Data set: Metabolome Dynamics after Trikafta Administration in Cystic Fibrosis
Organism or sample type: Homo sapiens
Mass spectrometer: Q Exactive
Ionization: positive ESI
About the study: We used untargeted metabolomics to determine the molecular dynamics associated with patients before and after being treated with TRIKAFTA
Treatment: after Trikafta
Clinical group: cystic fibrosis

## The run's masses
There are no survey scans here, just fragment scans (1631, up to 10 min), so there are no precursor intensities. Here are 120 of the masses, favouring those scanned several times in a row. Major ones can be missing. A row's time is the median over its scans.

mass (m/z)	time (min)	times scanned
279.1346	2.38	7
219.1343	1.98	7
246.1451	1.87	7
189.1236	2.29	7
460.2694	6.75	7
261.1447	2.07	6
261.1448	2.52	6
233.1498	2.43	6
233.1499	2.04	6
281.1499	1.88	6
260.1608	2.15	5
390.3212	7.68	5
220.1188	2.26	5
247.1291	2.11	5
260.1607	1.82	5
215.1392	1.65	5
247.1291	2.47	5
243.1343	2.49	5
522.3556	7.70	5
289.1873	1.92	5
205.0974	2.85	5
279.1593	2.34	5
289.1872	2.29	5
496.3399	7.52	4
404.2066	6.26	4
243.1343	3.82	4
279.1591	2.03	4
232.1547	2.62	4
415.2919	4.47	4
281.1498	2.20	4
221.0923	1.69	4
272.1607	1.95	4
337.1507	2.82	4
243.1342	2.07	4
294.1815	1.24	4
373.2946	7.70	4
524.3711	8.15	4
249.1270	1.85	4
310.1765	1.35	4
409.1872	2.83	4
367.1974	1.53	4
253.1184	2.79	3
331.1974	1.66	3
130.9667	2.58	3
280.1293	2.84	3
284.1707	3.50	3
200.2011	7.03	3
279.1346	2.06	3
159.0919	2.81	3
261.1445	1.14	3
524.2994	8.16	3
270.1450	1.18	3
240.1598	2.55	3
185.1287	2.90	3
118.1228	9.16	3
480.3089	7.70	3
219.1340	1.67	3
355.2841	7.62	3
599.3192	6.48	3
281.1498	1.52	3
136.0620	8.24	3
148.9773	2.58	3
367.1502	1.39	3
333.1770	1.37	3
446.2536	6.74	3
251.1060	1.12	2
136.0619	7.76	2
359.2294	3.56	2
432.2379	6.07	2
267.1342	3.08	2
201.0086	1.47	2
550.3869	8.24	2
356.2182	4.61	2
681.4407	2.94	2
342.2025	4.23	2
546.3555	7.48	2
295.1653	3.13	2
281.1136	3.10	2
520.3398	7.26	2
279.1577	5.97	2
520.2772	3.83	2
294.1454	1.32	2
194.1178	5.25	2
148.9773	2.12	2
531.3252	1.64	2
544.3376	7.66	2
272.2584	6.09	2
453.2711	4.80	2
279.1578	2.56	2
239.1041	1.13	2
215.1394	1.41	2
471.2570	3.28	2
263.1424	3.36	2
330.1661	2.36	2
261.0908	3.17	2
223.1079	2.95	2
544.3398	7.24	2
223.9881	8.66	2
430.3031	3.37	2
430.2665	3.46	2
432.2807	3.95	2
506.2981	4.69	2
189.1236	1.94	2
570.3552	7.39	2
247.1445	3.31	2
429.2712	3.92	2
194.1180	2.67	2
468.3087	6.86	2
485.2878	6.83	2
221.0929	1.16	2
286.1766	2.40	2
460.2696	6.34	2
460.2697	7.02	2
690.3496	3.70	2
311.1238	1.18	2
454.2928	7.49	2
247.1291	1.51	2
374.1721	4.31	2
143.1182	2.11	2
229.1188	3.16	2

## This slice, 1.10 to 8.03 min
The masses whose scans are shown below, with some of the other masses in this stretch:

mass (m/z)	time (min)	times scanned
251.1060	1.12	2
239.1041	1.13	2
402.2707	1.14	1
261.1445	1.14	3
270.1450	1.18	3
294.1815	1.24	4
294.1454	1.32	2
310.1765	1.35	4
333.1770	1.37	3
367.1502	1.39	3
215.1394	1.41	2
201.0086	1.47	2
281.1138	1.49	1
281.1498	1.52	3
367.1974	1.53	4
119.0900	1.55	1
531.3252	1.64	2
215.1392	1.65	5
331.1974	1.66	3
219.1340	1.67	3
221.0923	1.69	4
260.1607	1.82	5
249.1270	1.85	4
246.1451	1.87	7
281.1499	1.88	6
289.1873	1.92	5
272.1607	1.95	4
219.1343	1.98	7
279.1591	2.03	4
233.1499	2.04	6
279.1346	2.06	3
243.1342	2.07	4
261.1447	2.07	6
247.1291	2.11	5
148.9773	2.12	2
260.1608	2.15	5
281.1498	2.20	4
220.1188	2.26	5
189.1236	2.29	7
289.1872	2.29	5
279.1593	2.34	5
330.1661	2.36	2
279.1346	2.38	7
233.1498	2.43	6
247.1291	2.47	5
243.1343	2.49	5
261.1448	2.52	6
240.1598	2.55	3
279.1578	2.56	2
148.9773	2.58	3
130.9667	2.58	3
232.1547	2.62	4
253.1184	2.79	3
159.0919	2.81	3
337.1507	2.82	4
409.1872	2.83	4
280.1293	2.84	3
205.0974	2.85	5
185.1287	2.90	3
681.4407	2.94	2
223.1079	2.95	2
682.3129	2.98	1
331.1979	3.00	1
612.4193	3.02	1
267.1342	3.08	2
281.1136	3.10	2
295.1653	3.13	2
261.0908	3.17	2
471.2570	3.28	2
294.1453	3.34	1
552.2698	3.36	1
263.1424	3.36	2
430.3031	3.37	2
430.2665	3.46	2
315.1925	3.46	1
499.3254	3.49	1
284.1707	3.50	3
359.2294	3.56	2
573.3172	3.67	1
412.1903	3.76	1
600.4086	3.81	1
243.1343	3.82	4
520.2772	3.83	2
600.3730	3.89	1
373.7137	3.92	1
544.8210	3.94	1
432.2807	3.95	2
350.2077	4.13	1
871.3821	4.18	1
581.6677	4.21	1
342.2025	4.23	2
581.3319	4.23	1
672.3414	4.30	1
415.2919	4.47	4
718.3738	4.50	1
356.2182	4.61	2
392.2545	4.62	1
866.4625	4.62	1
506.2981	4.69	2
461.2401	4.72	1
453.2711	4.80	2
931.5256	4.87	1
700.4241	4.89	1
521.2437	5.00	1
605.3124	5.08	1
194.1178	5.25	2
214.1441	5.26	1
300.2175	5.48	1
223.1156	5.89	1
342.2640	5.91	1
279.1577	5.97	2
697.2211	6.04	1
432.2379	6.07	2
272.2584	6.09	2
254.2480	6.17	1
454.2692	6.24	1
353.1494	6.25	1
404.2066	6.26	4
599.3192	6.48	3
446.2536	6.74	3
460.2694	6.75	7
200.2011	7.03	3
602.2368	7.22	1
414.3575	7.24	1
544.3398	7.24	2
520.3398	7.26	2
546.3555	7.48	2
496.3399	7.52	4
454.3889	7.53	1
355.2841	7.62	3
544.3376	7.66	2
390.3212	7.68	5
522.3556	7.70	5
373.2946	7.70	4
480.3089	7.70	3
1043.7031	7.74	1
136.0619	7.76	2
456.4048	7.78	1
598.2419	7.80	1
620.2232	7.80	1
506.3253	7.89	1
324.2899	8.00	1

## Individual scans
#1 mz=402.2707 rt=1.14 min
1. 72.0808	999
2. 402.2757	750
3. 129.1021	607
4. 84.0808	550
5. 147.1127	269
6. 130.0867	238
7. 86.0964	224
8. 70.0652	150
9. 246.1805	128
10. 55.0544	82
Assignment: Small ions: 147.1127 C6H15N2O2+, 130.0867 C6H12NO2+, 129.1021 C6H13N2O+, 86.0964 C5H12N+, 84.0808 C5H10N+, 72.0808 C4H10N+, 70.0652 C4H8N+, 55.0544 C4H7+. Often a marker: 86.0964 (leucine or isoleucine immonium), 84.0808 (lysine or pipecolate immonium); isomers are possible. Formula candidates: C18H36N5O5+ 0.23.

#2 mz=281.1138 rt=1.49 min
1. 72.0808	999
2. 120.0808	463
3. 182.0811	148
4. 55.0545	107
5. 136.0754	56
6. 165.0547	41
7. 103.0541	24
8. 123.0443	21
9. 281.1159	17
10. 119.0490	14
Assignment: Formula candidates: C13H17N2O5+ 0.84. The first would be C13H16N2O5 as [M+H]+. Assuming C13H17N2O5+: fragment formulas: 182.0811 C9H12NO3+, 165.0547 C9H9O3+, 136.0754 C8H10NO+, 120.0808 C8H10N+, 72.0808 C4H10N+, 55.0545 C4H7+.

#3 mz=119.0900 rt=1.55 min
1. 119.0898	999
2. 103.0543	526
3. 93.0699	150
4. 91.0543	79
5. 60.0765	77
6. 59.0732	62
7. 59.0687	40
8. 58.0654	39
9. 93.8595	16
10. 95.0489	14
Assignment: No annotation.

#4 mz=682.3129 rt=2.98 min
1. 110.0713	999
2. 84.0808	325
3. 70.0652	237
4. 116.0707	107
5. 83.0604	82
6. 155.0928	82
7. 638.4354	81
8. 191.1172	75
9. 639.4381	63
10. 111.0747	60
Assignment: Small ions: 155.0928 C6H11N4O+, 116.0707 C5H10NO2+, 110.0713 C5H8N3+, 84.0808 C5H10N+, 83.0604 C4H7N2+, 70.0652 C4H8N+. Often a marker: 110.0713 (histidine immonium), 84.0808 (lysine or pipecolate immonium), 70.0652 (proline immonium); isomers are possible. Formula candidates: C27H48N5O15+ 0.11.

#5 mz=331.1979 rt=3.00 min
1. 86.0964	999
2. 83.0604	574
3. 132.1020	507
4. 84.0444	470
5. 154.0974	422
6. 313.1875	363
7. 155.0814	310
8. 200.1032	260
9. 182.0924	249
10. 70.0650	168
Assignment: Ion C14H27N4O5+, likely [M+H]+ of C14H26N4O5; structure open. A better scan would help confirm this.
Structure candidates for C14H26N4O5 [M+H]+, most likely first: 10% Gln-Ala-Leu, CC(C)CC(NC(=O)C(C)NC(=O)C(N)CCC(N)=O)C(=O)O | 90% none of these
Fragment ions: 70.0650 = C4H8N+ | 83.0604 = C4H7N2+ | 84.0444 = C4H6NO+ | 86.0964 = C5H12N+ | 132.1020 = C6H14NO2+ | 154.0974 = C7H12N3O+ | 155.0814 = C7H11N2O2+ | 182.0924 = C8H12N3O2+ | 200.1032 = C8H14N3O3+ | 313.1875 = C14H25N4O4+

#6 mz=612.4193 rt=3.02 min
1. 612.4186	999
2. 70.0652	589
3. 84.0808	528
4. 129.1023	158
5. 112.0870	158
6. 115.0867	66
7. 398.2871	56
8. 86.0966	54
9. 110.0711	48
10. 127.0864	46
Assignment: Small ions: 129.1023 C6H13N2O+, 127.0864 C6H11N2O+, 115.0867 C5H11N2O+, 112.0870 C5H10N3+, 110.0711 C5H8N3+, 86.0966 C5H12N+, 84.0808 C5H10N+, 70.0652 C4H8N+. Often a marker: 84.0808 (lysine or pipecolate immonium), 70.0652 (proline immonium); isomers are possible.

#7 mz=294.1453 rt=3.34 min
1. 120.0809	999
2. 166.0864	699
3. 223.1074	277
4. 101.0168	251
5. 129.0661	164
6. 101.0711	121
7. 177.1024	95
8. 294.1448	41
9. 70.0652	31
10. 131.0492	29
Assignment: Likely Ala-Gly-Phe, CC(N)C(=O)NCC(=O)NC(Cc1ccccc1)C(=O)O or a close isomer (C14H19N3O4, [M+H]+).
Fragment ions: 101.0711 = C4H9N2O+ | 120.0809 = C8H10N+ | 129.0661 = C5H9N2O2+ | 166.0864 = C9H12NO2+ | 177.1024 = C10H13N2O+ | 223.1074 = C11H15N2O3+ | 294.1448 = C14H20N3O4+ precursor

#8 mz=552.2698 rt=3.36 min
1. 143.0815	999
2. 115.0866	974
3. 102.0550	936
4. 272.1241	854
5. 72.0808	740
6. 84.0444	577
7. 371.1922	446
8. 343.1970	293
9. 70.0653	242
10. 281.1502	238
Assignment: Small ions: 143.0815 C6H11N2O2+, 115.0866 C5H11N2O+, 102.0550 C4H8NO2+, 84.0444 C4H6NO+, 72.0808 C4H10N+, 70.0653 C4H8N+. Often a marker: 84.0444 (glutamate or glutamine fragment), 70.0653 (proline immonium); isomers are possible.

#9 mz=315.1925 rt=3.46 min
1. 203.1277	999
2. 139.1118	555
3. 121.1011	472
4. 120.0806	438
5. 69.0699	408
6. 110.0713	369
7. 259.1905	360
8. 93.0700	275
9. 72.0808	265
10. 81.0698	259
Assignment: Small ions: 139.1118 C9H15O+, 121.1011 C9H13+, 120.0806 C8H10N+, 110.0713 C5H8N3+, 93.0700 C7H9+, 81.0698 C6H9+, 72.0808 C4H10N+, 69.0699 C5H9+. Often a marker: 120.0806 (phenylalanine immonium), 110.0713 (histidine immonium); isomers are possible. Formula candidates: C15H27N2O5+ 0.12.

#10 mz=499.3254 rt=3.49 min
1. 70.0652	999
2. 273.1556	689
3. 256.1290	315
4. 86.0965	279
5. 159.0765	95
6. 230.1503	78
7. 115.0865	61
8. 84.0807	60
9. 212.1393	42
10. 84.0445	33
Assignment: Small ions: 159.0765 C6H11N2O3+, 115.0865 C5H11N2O+, 86.0965 C5H12N+, 84.0807 C5H10N+, 70.0652 C4H8N+. Often a marker: 86.0965 (leucine or isoleucine immonium), 70.0652 (proline immonium); isomers are possible.

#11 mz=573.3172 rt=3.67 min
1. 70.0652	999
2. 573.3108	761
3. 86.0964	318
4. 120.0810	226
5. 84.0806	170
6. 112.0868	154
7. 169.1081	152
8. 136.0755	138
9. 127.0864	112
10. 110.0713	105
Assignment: Small ions: 169.1081 C7H13N4O+, 136.0755 C8H10NO+, 127.0864 C6H11N2O+, 120.0810 C8H10N+, 112.0868 C5H10N3+, 110.0713 C5H8N3+, 86.0964 C5H12N+, 84.0806 C5H10N+, 70.0652 C4H8N+. Often a marker: 120.0810 (phenylalanine immonium), 86.0964 (leucine or isoleucine immonium), 84.0806 (lysine or pipecolate immonium); isomers are possible.

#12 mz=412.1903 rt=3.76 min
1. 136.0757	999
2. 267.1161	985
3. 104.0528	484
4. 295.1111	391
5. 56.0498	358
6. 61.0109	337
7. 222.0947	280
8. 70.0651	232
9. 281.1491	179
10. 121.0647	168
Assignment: Likely Met-Tyr-Val, CSCCC(N)C(=O)NC(Cc1ccc(O)cc1)C(=O)NC(C(=O)O)C(C)C or a close isomer (C19H29N3O5S, [M+H]+).
Fragment ions: 56.0498 = C3H6N+ | 61.0109 = C2H5S+ | 70.0651 = C4H8N+ | 104.0528 = C4H10NS+ | 121.0647 = C8H9O+ | 136.0757 = C8H10NO+ | 222.0947 = C12H16NOS+ | 267.1161 = C13H19N2O2S+ | 281.1491 = C14H21N2O4+ | 295.1111 = C14H19N2O3S+

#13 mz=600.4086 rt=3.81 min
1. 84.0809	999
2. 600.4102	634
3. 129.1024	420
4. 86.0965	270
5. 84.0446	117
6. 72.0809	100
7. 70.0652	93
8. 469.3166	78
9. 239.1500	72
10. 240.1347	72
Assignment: Ion C28H54N7O7+, likely [M+H]+ of C28H53N7O7; structure open.
Fragment ions: 70.0652 = C4H8N+ | 72.0809 = C4H10N+ | 84.0446 = C4H6NO+ | 84.0809 = C5H10N+ | 86.0965 = C5H12N+ | 129.1024 = C6H13N2O+ | 239.1500 = C11H19N4O2+ | 240.1347 = C11H18N3O3+ | 600.4102 = C28H54N7O7+ precursor

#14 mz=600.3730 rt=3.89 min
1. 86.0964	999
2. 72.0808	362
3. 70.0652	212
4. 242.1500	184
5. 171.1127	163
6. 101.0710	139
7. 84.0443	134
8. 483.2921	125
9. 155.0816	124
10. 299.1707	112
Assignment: Ion C27H50N7O8+, likely [M+H]+ of C27H49N7O8; structure open.
Fragment ions: 70.0652 = C4H8N+ | 72.0808 = C4H10N+ | 84.0443 = C4H6NO+ | 86.0964 = C5H12N+ | 101.0710 = C4H9N2O+ | 155.0816 = C7H11N2O2+ | 171.1127 = C8H15N2O2+ | 242.1500 = C11H20N3O3+ | 483.2921 = C22H39N6O6+

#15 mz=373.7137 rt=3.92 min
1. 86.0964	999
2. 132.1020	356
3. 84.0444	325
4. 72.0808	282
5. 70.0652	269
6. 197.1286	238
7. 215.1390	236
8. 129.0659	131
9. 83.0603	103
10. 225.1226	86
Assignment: Small ions: 132.1020 C6H14NO2+, 129.0659 C5H9N2O2+, 86.0964 C5H12N+, 84.0444 C4H6NO+, 83.0603 C4H7N2+, 72.0808 C4H10N+, 70.0652 C4H8N+. Often a marker: 86.0964 (leucine or isoleucine immonium), 84.0444 (glutamate or glutamine fragment), 70.0652 (proline immonium); isomers are possible.

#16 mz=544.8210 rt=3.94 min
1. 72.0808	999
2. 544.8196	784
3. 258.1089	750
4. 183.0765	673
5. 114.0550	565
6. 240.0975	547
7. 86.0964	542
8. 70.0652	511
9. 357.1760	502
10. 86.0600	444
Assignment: Small ions: 114.0550 C5H8NO2+, 86.0964 C5H12N+, 86.0600 C4H8NO+, 72.0808 C4H10N+, 70.0652 C4H8N+. Often a marker: 86.0964 (leucine or isoleucine immonium), 70.0652 (proline immonium); isomers are possible.

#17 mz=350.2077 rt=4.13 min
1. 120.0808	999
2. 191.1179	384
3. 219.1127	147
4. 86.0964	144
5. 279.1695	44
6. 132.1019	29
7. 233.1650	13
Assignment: Ion C18H28N3O4+, likely [M+H]+ of C18H27N3O4; structure open.
Structure candidates for C18H27N3O4 [M+H]+, most likely first: 16% Ala-Phe-Leu, CC(C)CC(NC(=O)C(Cc1ccccc1)NC(=O)C(C)N)C(=O)O | 12% Ala-Phe-Ile, CCC(C)C(NC(=O)C(Cc1ccccc1)NC(=O)C(C)N)C(=O)O | 72% none of these
Fragment ions: 86.0964 = C5H12N+ | 120.0808 = C8H10N+ | 191.1179 = C11H15N2O+ | 219.1127 = C12H15N2O2+ | 279.1695 = C15H23N2O3+

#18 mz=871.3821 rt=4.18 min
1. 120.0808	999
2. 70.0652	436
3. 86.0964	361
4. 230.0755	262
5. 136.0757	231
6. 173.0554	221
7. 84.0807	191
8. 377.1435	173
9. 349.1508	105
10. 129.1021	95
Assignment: Small ions: 173.0554 C6H9N2O4+, 136.0757 C8H10NO+, 129.1021 C6H13N2O+, 120.0808 C8H10N+, 86.0964 C5H12N+, 84.0807 C5H10N+, 70.0652 C4H8N+. Often a marker: 136.0757 (tyrosine immonium), 120.0808 (phenylalanine immonium), 86.0964 (leucine or isoleucine immonium); isomers are possible.

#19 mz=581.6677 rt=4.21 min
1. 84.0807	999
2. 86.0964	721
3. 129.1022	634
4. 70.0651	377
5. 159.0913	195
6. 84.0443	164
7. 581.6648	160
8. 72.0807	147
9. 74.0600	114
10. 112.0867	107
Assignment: Small ions: 159.0913 C10H11N2+, 129.1022 C6H13N2O+, 112.0867 C5H10N3+, 86.0964 C5H12N+, 84.0807 C5H10N+, 84.0443 C4H6NO+, 74.0600 C3H8NO+, 72.0807 C4H10N+, 70.0651 C4H8N+. Often a marker: 159.0913 (tryptophan immonium), 86.0964 (leucine or isoleucine immonium), 84.0807 (lysine or pipecolate immonium); isomers are possible.

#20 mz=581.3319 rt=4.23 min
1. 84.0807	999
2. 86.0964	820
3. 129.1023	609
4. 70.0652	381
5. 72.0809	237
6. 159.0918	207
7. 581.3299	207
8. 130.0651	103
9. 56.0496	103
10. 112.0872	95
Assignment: Small ions: 159.0918 C10H11N2+, 130.0651 C9H8N+, 129.1023 C6H13N2O+, 112.0872 C5H10N3+, 86.0964 C5H12N+, 84.0807 C5H10N+, 72.0809 C4H10N+, 70.0652 C4H8N+, 56.0496 C3H6N+. Often a marker: 159.0918 (tryptophan immonium), 86.0964 (leucine or isoleucine immonium), 84.0807 (lysine or pipecolate immonium); isomers are possible.

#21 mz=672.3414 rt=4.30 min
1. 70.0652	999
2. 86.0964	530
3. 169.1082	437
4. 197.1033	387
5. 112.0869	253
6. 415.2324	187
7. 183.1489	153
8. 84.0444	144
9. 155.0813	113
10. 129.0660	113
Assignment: Small ions: 169.1082 C7H13N4O+, 155.0813 C7H11N2O2+, 129.0660 C5H9N2O2+, 112.0869 C5H10N3+, 86.0964 C5H12N+, 84.0444 C4H6NO+, 70.0652 C4H8N+. Often a marker: 86.0964 (leucine or isoleucine immonium), 70.0652 (proline immonium); isomers are possible.

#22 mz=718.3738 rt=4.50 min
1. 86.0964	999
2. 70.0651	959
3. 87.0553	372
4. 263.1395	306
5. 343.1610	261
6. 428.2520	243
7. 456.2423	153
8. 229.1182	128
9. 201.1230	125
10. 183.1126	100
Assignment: Tentative composition C34H52N7O10+. A better scan would help confirm this.
Fragment ions: 70.0651 = C4H8N+ | 86.0964 = C5H12N+ | 87.0553 = C3H7N2O+ | 183.1126 = C9H15N2O2+ | 201.1230 = C9H17N2O3+ | 229.1182 = C10H17N2O4+ | 263.1395 = C14H19N2O3+ | 456.2423 = C15H34N7O9+

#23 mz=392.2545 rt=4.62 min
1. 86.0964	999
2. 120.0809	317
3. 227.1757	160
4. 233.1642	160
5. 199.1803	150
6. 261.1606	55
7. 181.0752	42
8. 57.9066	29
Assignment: Tentatively Leu-Leu-Phe, CC(C)CC(N)C(=O)NC(CC(C)C)C(=O)NC(Cc1ccccc1)C(=O)O or a related isomer (C21H33N3O4, [M+H]+). Class: Polypeptides.
Structure candidates for C21H33N3O4 [M+H]+, most likely first: 21% Leu-Leu-Phe, CC(C)CC(N)C(=O)NC(CC(C)C)C(=O)NC(Cc1ccccc1)C(=O)O | 5% Ile-Leu-Phe, CCC(C)C(N)C(=O)NC(CC(C)C)C(=O)NC(Cc1ccccc1)C(=O)O | 5% Leu-Ile-Phe, CCC(C)C(NC(=O)C(N)CC(C)C)C(=O)NC(Cc1ccccc1)C(=O)O | 4% Ile-Ile-Phe, CCC(C)C(N)C(=O)NC(C(=O)NC(Cc1ccccc1)C(=O)O)C(C)CC | 65% none of these
Fragment ions: 86.0964 = C5H12N+ | 120.0809 = C8H10N+ | 181.0752 = C12H9N2+ | 199.1803 = C11H23N2O+ | 227.1757 = C12H23N2O2+ | 233.1642 = C14H21N2O+ | 261.1606 = C15H21N2O2+

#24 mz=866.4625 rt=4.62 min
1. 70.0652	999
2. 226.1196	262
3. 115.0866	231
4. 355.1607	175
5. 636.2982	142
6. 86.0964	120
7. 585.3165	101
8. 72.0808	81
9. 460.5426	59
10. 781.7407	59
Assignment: Ion C39H64N9O13+, likely [M+H]+ of C39H63N9O13; structure open.
Fragment ions: 70.0652 = C4H8N+ | 72.0808 = C4H10N+ | 86.0964 = C5H12N+ | 115.0866 = C5H11N2O+ | 636.2982 = C28H42N7O10+

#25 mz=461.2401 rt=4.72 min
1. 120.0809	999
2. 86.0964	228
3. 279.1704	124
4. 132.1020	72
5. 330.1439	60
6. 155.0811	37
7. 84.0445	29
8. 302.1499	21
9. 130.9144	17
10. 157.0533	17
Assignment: Ion C23H33N4O6+, likely [M+H]+ of C23H32N4O6; structure open.
Structure candidates for C23H32N4O6 [M+H]+, most likely first: 10% CC(C)CC(NC(=O)C(Cc1ccccc1)NC(=O)C(C)NC(=O)C1CCC(=O)N1)C(=O)O (in silico) | 5% CCC(C)C(NC(=O)C(Cc1ccccc1)NC(=O)C(C)NC(=O)C1CCC(=O)N1)C(=O)O (in silico) | 85% none of these
Fragment ions: 86.0964 = C5H12N+ | 120.0809 = C8H10N+ | 132.1020 = C6H14NO2+ | 279.1704 = C15H23N2O3+ | 330.1439 = C17H20N3O4+

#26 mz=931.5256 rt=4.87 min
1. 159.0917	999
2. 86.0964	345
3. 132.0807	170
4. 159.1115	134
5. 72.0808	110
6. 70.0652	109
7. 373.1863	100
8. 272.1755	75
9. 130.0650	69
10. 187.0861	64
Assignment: Ion C44H71N10O12+, likely [M+H]+ of C44H70N10O12; structure open.
Fragment ions: 70.0652 = C4H8N+ | 72.0808 = C4H10N+ | 86.0964 = C5H12N+ | 130.0650 = C9H8N+ | 132.0807 = C9H10N+ | 159.0917 = C10H11N2+ | 187.0861 = C11H11N2O+ | 272.1755 = C16H22N3O+

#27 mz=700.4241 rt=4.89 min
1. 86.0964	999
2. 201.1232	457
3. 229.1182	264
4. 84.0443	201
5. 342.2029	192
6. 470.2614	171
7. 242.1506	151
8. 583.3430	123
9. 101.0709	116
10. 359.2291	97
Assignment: Ion C32H58N7O10+, likely [M+H]+ of C32H57N7O10; structure open.
Fragment ions: 84.0443 = C4H6NO+ | 86.0964 = C5H12N+ | 101.0709 = C4H9N2O+ | 201.1232 = C9H17N2O3+ | 229.1182 = C10H17N2O4+ | 242.1506 = C11H20N3O3+ | 359.2291 = C16H31N4O5+ | 470.2614 = C21H36N5O7+ | 583.3430 = C27H47N6O8+

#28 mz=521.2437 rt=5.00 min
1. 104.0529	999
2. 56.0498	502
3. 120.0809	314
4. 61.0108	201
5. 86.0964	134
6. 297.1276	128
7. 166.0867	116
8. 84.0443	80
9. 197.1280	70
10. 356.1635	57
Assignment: Ion C25H37N4O6S+, likely [M+H]+ of C25H36N4O6S; structure open.
Fragment ions: 56.0498 = C3H6N+ | 61.0108 = C2H5S+ | 84.0443 = C4H6NO+ | 86.0964 = C5H12N+ | 104.0529 = C4H10NS+ | 120.0809 = C8H10N+ | 166.0867 = C9H12NO2+ | 197.1280 = C10H17N2O2+

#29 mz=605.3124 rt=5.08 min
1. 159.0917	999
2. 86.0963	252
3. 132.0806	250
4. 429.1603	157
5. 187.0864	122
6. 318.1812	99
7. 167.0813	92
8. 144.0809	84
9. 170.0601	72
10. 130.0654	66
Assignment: Ion C29H45N6O6S+, likely [M+H]+ of C29H44N6O6S; structure open. Class: Polypeptides.
Fragment ions: 86.0963 = C5H12N+ | 130.0654 = C9H8N+ | 132.0806 = C9H10N+ | 144.0809 = C10H10N+ | 159.0917 = C10H11N2+ | 167.0813 = C8H11N2O2+ | 187.0864 = C11H11N2O+ | 318.1812 = C17H24N3O3+

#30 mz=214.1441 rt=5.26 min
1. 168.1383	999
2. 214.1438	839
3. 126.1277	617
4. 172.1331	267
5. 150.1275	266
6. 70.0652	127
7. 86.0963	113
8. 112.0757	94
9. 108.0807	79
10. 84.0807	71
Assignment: Ion C11H20NO3+, likely [M+H]+ of C11H19NO3; structure open. Class: Carboxylic acids and derivatives.
Structure candidates for C11H19NO3 [M+H]+, most likely first: 30% 4-methyl-2-[[(Z)-4-oxopent-2-en-2-yl]amino]pentanoic acid, CC(=O)C=C(C)NC(CC(C)C)C(=O)O | 3% CCC(C)C(NC(C)=CC(C)=O)C(=O)O (in silico) | 67% none of these
Fragment ions: 70.0652 = C4H8N+ | 84.0807 = C5H10N+ | 86.0963 = C5H12N+ | 108.0807 = C7H10N+ | 112.0757 = C6H10NO+ | 126.1277 = C8H16N+ | 150.1275 = C10H16N+ | 168.1383 = C10H18NO+ | 172.1331 = C9H18NO2+ | 214.1438 = C11H20NO3+ precursor

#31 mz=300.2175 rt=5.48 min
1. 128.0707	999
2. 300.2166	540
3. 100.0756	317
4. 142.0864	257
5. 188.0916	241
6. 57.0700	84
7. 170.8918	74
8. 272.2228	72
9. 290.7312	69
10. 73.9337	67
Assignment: Ion C16H30NO4+, likely [M+H]+ of C16H29NO4; structure open. Class: Carboxylic acids and derivatives.
Structure candidates for C16H29NO4 [M+H]+, most likely first: 22% 4-(2-ethylhexoxy)-4-oxo-2-pyrrolidin-1-ylbutanoic acid, CCCCC(CC)COC(=O)CC(C(=O)O)N1CCCC1 | 8% CCCCC(CC)COC(=O)CCN1CCCC1C(=O)O (in silico) | 70% none of these
Fragment ions: 57.0700 = C4H9+ | 100.0756 = C5H10NO+ | 128.0707 = C6H10NO2+ | 142.0864 = C7H12NO2+ | 188.0916 = C8H14NO4+ | 272.2228 = C15H30NO3+ | 300.2166 = C16H30NO4+ precursor

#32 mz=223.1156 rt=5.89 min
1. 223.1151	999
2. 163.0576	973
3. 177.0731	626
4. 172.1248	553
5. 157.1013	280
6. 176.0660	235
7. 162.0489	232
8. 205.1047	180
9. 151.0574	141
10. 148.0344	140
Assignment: Ion C13H19OS+, likely [M+H]+ of C13H18OS; structure open.
Fragment ions: 148.0344 = C9H8S+• | 151.0574 = C9H11S+ | 157.1013 = C12H13+ | 162.0489 = C10H10S+• | 163.0576 = C10H11S+ | 172.1248 = C13H16+• | 176.0660 = C11H12S+• | 177.0731 = C11H13S+ | 205.1047 = C13H17S+ | 223.1151 = C13H19OS+ precursor

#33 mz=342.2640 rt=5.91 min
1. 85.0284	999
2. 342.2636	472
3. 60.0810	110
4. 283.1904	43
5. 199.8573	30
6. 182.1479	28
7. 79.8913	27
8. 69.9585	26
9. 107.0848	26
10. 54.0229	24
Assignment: [M+H]+ of CAR 12:1, C19H35NO4 (rule-based lipid annotation). The chain is known only by its carbons and double bonds.
Fragment ions: 60.0810 = C3H10N+ | 85.0284 = C4H5O2+ | 283.1904 = C16H27O4+ | 342.2636 = C19H36NO4+ precursor

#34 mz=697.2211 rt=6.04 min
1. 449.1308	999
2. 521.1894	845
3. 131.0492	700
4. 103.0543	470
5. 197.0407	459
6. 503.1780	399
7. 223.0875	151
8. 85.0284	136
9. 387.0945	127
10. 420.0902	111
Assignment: Ion C32H36F3N2O12+, likely [M+H]+ of C32H35F3N2O12; structure open.
Structure candidates for C32H35F3N2O12 [M+H]+, most likely first: 7% CC(C)(CO)c1cc2cc(NC(=O)C3(c4ccc5c(c4)OC(F)(F)O5)CC3)c(F)cc2n1CC(O)COC1OC(C(=O)O)C(O)C(O)C1O (in silico) | 7% CC(C)(COC1OC(C(=O)O)C(O)C(O)C1O)c1cc2cc(NC(=O)C3(c4ccc5c(c4)OC(F)(F)O5)CC3)c(F)cc2n1CC(O)CO (in silico) | 86% none of these
Fragment ions: 85.0284 = C4H5O2+ | 103.0543 = C8H7+ | 131.0492 = C9H7O+ | 449.1308 = C22H20F3N2O5+ | 521.1894 = C26H28F3N2O6+

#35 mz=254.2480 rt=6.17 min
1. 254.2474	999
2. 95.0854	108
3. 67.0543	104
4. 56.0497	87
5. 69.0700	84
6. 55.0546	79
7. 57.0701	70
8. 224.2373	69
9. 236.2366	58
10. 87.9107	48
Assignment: Ion formula C16H32NO+; adduct and structure open.
Fragment ions: 55.0546 = C4H7+ | 56.0497 = C3H6N+ | 57.0701 = C4H9+ | 67.0543 = C5H7+ | 69.0700 = C5H9+ | 95.0854 = C7H11+ | 224.2373 = C15H30N+ | 236.2366 = C16H30N+ | 254.2474 = C16H32NO+ precursor

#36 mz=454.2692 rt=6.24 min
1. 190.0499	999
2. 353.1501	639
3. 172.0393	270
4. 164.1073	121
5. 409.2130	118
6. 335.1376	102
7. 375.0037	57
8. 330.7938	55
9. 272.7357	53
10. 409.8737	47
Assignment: Small ions: 164.1073 C10H14NO+. Formula candidates: C26H36N3O4+ 0.10.

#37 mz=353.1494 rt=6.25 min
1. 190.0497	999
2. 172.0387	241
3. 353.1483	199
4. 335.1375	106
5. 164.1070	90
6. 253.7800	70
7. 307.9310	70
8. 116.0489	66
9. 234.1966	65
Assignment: Tentative composition C20H21N2O4+.
Fragment ions: 116.0489 = C8H6N+ | 164.1070 = C10H14NO+ | 172.0387 = C10H6NO2+ | 190.0497 = C10H8NO3+ | 353.1483 = C20H21N2O4+ precursor

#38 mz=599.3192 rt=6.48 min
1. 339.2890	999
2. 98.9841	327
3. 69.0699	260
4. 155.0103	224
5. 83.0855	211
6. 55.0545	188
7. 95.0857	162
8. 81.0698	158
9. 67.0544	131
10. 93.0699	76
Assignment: Lipid LPI 18:1 (C27H51O12P, [M+H]+); chains and positions are not fixed.
Fragment ions: 55.0545 = C4H7+ | 67.0544 = C5H7+ | 69.0699 = C5H9+ | 81.0698 = C6H9+ | 83.0855 = C6H11+ | 93.0699 = C7H9+ | 95.0857 = C7H11+ | 98.9841 = H4O4P+ | 155.0103 = C3H8O5P+ | 339.2890 = C21H39O3+

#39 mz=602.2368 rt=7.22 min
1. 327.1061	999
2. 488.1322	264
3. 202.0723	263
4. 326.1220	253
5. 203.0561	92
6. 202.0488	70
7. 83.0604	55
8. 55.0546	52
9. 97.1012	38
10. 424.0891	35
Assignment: Small ions: 83.0604 C4H7N2+, 55.0546 C4H7+.

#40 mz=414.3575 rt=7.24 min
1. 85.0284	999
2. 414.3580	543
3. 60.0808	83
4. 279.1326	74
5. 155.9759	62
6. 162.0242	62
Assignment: Ion formula C24H48NO4+; adduct and structure open. Class: Fatty Acyls.
Fragment ions: 60.0808 = C3H10N+ | 85.0284 = C4H5O2+ | 414.3580 = C24H48NO4+ precursor

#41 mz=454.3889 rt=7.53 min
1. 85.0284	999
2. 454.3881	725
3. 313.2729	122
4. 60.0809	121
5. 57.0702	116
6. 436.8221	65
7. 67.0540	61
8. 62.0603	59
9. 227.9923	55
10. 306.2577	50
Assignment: Ion formula C27H52NO4+; adduct and structure open.
Fragment ions: 57.0702 = C4H9+ | 60.0809 = C3H10N+ | 62.0603 = C2H8NO+ | 67.0540 = C5H7+ | 85.0284 = C4H5O2+ | 313.2729 = C19H37O3+ | 454.3881 = C27H52NO4+ precursor

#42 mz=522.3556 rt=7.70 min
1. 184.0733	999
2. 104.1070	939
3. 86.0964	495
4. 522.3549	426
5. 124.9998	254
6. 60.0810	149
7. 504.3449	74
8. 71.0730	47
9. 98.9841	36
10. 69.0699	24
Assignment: lysophosphatidylcholine; LPC 18:1; C26H52NO7P; [M+H]+.
Fragment ions: 60.0810 = C3H10N+ | 86.0964 = C5H12N+ | 104.1070 = C5H14NO+ | 124.9998 = C2H6O4P+ | 184.0733 = C5H15NO4P+ | 504.3449 = C26H51NO6P+ | 522.3549 = C26H53NO7P+ precursor

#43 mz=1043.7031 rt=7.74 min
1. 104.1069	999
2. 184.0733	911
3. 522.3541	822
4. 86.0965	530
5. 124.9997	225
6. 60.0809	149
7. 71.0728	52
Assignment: Comes out with scan 42, and the two masses fit one molecule, C26H52NO7P, as [M+H]+ there and [2M+H]+ here. So this ion is probably C52H105N2O14P2+.
Fragment ions: 60.0809 = C3H10N+ | 86.0965 = C5H12N+ | 104.1069 = C5H14NO+ | 124.9997 = C2H6O4P+ | 184.0733 = C5H15NO4P+

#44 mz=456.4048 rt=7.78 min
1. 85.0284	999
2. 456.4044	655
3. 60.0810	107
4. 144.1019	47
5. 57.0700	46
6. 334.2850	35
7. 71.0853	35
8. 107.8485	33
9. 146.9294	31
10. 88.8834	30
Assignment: Ion formula C27H54NO4+; adduct and structure open.
Fragment ions: 57.0700 = C4H9+ | 60.0810 = C3H10N+ | 85.0284 = C4H5O2+ | 144.1019 = C7H14NO2+ | 456.4044 = C27H54NO4+ precursor

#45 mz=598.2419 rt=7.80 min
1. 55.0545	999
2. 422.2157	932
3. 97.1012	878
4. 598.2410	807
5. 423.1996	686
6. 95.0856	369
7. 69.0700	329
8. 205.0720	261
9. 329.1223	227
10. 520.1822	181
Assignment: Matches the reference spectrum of Elexacaftor. Formula C26H34F3N7O4S, ion [M+H]+, structure CC1(C)CC(C)CN1c1nc(-n2ccc(OCC(C)(C)C(F)(F)F)n2)ccc1C(=O)NS(=O)(=O)c1cn(C)nc1C. Stereochemistry is not determined.
Fragment ions: 55.0545 = C4H7+ | 69.0700 = C5H9+ | 95.0856 = C7H11+ | 97.1012 = C7H13+ | 520.1822 = C24H28F2N5O4S+ | 598.2410 = C26H35F3N7O4S+ precursor

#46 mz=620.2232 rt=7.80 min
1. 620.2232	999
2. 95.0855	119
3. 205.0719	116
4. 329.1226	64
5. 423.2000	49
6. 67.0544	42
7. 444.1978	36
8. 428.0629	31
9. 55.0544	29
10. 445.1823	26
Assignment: Comes out with scan 45, and the two masses fit one molecule, C26H34F3N7O4S, as [M+H]+ there and [M+Na]+ here. C26H34F3N7O4S, seen as [M+Na]+. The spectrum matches Elexacaftor, Cc1nn(C)cc1S(=O)(=O)NC(=O)c1ccc(-n2ccc(OCC(C)(C)C(F)(F)F)n2)nc1N1CC(C)CC1(C)C (MSI level 2).
Fragment ions: 67.0544 = C5H7+ | 95.0855 = C7H11+ | 205.0719 = C9H9N4O2+ | 428.0629 = C16H13F3N5O4S+ | 620.2232 = C26H34F3N7NaO4S+ precursor

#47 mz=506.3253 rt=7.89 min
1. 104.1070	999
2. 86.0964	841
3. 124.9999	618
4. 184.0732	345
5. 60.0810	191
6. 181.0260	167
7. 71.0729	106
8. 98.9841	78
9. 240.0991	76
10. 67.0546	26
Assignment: Lipid: LPC 17:2 (C25H48NO7P, [M+H]+). The chain is known only by its carbons and double bonds.
Fragment ions: 60.0810 = C3H10N+ | 86.0964 = C5H12N+ | 98.9841 = H4O4P+ | 104.1070 = C5H14NO+ | 124.9999 = C2H6O4P+ | 181.0260 = C5H10O5P+ | 184.0732 = C5H15NO4P+ | 240.0991 = C8H19NO5P+

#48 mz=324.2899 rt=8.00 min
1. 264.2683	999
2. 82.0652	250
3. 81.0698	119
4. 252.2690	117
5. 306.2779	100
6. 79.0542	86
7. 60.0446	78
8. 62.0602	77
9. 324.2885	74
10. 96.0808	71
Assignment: Ion formula C20H38NO2+; adduct and structure open.
Fragment ions: 60.0446 = C2H6NO+ | 62.0602 = C2H8NO+ | 79.0542 = C6H7+ | 81.0698 = C6H9+ | 82.0652 = C5H8N+ | 96.0808 = C6H10N+ | 252.2690 = C17H34N+ | 264.2683 = C18H34N+ | 324.2885 = C20H38NO2+ precursor

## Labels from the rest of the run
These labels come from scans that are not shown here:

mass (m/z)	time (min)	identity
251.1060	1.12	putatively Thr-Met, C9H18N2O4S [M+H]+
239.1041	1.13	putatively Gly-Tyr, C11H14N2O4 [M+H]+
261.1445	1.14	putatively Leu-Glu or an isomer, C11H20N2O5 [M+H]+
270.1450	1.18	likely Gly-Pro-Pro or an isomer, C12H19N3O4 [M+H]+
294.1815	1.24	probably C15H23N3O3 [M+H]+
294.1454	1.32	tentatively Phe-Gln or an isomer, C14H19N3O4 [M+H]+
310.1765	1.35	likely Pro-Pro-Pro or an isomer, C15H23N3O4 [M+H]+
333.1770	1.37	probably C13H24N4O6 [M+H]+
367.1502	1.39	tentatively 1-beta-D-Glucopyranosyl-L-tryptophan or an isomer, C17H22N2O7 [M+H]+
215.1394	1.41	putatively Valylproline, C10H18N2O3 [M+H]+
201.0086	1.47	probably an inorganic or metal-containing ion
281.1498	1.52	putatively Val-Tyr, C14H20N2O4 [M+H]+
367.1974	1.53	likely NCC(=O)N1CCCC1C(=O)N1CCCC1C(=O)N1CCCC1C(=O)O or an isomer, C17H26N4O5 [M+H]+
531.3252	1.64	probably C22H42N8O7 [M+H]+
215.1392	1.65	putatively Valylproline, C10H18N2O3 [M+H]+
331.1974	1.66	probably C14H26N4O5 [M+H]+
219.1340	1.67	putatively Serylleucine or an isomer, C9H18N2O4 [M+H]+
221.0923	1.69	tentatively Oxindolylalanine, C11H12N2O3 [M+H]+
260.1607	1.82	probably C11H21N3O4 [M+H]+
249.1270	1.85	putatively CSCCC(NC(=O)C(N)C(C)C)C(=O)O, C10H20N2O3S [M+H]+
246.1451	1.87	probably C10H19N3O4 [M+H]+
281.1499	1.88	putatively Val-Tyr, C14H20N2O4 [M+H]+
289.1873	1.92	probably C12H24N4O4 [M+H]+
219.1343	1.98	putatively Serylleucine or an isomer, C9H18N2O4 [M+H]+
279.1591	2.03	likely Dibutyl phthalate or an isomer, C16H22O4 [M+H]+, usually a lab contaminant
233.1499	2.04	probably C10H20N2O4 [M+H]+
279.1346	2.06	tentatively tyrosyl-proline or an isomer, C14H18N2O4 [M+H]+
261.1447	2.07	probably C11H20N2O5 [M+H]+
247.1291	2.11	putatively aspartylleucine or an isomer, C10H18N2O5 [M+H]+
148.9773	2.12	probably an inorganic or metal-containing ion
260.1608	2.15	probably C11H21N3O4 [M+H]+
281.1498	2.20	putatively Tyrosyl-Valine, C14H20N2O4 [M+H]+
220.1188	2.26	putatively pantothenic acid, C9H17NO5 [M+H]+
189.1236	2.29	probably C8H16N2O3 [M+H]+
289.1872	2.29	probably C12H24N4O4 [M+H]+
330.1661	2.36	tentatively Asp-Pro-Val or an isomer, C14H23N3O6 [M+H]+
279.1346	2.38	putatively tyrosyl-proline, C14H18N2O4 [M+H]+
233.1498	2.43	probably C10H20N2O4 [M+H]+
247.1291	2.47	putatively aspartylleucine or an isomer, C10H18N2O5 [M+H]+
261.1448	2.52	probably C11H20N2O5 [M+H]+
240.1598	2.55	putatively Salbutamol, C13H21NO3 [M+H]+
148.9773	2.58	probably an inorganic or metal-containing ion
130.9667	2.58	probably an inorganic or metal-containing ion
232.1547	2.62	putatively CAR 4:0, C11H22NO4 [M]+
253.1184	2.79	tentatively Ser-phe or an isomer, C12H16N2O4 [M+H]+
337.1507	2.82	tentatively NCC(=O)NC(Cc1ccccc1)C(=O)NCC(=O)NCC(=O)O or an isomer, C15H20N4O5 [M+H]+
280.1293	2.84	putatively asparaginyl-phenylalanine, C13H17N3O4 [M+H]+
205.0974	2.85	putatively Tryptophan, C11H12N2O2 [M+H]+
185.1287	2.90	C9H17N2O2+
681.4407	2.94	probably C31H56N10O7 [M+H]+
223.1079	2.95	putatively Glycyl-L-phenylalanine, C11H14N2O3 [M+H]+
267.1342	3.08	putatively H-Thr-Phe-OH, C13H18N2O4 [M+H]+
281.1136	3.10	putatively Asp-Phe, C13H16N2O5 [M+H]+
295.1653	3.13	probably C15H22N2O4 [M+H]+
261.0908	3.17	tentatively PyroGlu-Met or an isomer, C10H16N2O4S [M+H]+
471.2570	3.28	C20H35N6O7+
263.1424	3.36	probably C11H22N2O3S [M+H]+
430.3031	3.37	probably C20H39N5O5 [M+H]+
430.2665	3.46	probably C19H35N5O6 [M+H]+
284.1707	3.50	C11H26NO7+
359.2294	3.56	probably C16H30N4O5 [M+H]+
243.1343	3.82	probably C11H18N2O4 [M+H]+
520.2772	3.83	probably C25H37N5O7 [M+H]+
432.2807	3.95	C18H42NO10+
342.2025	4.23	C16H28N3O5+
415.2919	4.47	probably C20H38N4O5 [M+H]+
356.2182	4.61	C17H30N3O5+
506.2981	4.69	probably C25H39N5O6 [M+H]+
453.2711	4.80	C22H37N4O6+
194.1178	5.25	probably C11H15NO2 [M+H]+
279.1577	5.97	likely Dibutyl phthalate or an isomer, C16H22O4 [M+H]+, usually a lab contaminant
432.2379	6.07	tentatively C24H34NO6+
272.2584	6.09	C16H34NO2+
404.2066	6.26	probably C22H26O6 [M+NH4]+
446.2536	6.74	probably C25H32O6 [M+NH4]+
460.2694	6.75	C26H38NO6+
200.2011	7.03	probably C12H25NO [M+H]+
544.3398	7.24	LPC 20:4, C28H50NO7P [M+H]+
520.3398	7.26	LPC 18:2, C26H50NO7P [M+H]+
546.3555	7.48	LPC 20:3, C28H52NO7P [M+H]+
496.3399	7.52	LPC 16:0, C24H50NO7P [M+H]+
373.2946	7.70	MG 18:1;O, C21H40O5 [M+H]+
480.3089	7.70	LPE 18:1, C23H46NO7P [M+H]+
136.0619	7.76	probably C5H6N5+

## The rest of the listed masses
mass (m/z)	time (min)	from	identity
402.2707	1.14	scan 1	not assigned
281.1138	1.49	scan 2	not assigned
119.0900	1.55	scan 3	not assigned
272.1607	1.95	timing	probably [M+H-NH3]+ of the molecule that gives 289.1873 (C12H24N4O4)
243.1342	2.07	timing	probably [M+H-NH3]+ of the molecule that gives 260.1608 (C11H21N3O4)
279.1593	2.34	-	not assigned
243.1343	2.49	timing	probably [M+H-H2O]+ of the molecule that gives 261.1448 (C11H20N2O5)
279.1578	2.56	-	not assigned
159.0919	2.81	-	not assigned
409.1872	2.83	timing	probably [2M+H]+ of the molecule that gives 205.0974 (putatively Tryptophan)
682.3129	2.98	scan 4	not assigned
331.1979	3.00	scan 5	probably C14H26N4O5 [M+H]+
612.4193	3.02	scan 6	not assigned
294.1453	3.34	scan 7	likely Ala-Gly-Phe or an isomer, C14H19N3O4 [M+H]+
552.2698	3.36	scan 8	not assigned
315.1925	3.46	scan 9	not assigned
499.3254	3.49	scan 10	not assigned
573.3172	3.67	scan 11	not assigned
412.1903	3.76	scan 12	likely Met-Tyr-Val or an isomer, C19H29N3O5S [M+H]+
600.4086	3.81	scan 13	probably C28H53N7O7 [M+H]+
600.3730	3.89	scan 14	probably C27H49N7O8 [M+H]+
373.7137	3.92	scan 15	not assigned
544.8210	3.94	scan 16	not assigned
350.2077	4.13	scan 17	probably C18H27N3O4 [M+H]+
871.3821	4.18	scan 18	not assigned
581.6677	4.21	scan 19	not assigned
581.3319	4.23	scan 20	not assigned
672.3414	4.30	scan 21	not assigned
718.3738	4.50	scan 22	tentatively C34H52N7O10+
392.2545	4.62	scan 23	tentatively Leu-Leu-Phe or an isomer, C21H33N3O4 [M+H]+
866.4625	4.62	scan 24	probably C39H63N9O13 [M+H]+
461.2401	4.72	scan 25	probably C23H32N4O6 [M+H]+
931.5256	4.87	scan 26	probably C44H70N10O12 [M+H]+
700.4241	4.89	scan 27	probably C32H57N7O10 [M+H]+
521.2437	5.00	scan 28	probably C25H36N4O6S [M+H]+
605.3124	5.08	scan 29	probably C29H44N6O6S [M+H]+
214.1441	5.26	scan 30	probably C11H19NO3 [M+H]+
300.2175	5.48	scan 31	probably C16H29NO4 [M+H]+
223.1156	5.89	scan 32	probably C13H18OS [M+H]+
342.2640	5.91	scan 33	CAR 12:1, C19H35NO4 [M+H]+
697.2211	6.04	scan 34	probably C32H35F3N2O12 [M+H]+
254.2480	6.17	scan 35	C16H32NO+
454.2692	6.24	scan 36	not assigned
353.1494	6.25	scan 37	tentatively C20H21N2O4+
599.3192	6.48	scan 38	LPI 18:1, C27H51O12P [M+H]+
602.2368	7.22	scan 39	not assigned
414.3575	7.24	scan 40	C24H48NO4+
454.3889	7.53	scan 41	C27H52NO4+
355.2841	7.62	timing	probably [M+H-H2O]+ of the molecule that gives 373.2946 (MG 18:1;O)
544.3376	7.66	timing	probably [M+Na]+ of the molecule that gives 522.3556 (LPC 18:1)
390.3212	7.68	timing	probably [M+NH4]+ of the molecule that gives 373.2946 (MG 18:1;O)
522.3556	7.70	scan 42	LPC 18:1, C26H52NO7P [M+H]+
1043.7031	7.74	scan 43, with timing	probably [2M+H]+ of the molecule that gives 522.3556 (LPC 18:1)
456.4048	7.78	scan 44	C27H54NO4+
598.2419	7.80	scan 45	putatively Elexacaftor, C26H34F3N7O4S [M+H]+
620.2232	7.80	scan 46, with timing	probably [M+Na]+ of the molecule that gives 598.2419 (putatively Elexacaftor)
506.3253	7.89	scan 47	LPC 17:2, C25H48NO7P [M+H]+
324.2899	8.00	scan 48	C20H38NO2+

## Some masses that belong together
- At 1.92 min, 2 masses probably come from one molecule, C12H24N4O4: 289.1873 [M+H]+ and 272.1607 [M+H-NH3]+.
- At 2.15 min, 2 masses probably come from one molecule, C11H21N3O4: 260.1608 [M+H]+ and 243.1342 [M+H-NH3]+.
- At 2.52 min, 2 masses probably come from one molecule, C11H20N2O5: 261.1448 [M+H]+ and 243.1343 [M+H-H2O]+.
- At 2.85 min, 2 masses probably come from one molecule, putatively Tryptophan (C11H12N2O2): 205.0974 [M+H]+ and 409.1872 [2M+H]+.
- At 7.70 min, 3 masses probably come from one molecule, LPC 18:1 (C26H52NO7P): 522.3556 [M+H]+, 544.3376 [M+Na]+ and 1043.7031 [2M+H]+.
- At 7.70 min, 3 masses probably come from one molecule, MG 18:1;O (C21H40O5): 373.2946 [M+H]+, 390.3212 [M+NH4]+ and 355.2841 [M+H-H2O]+.
- At 7.80 min, 2 masses probably come from one molecule, putatively Elexacaftor (C26H34F3N7O4S): 598.2419 [M+H]+ and 620.2232 [M+Na]+.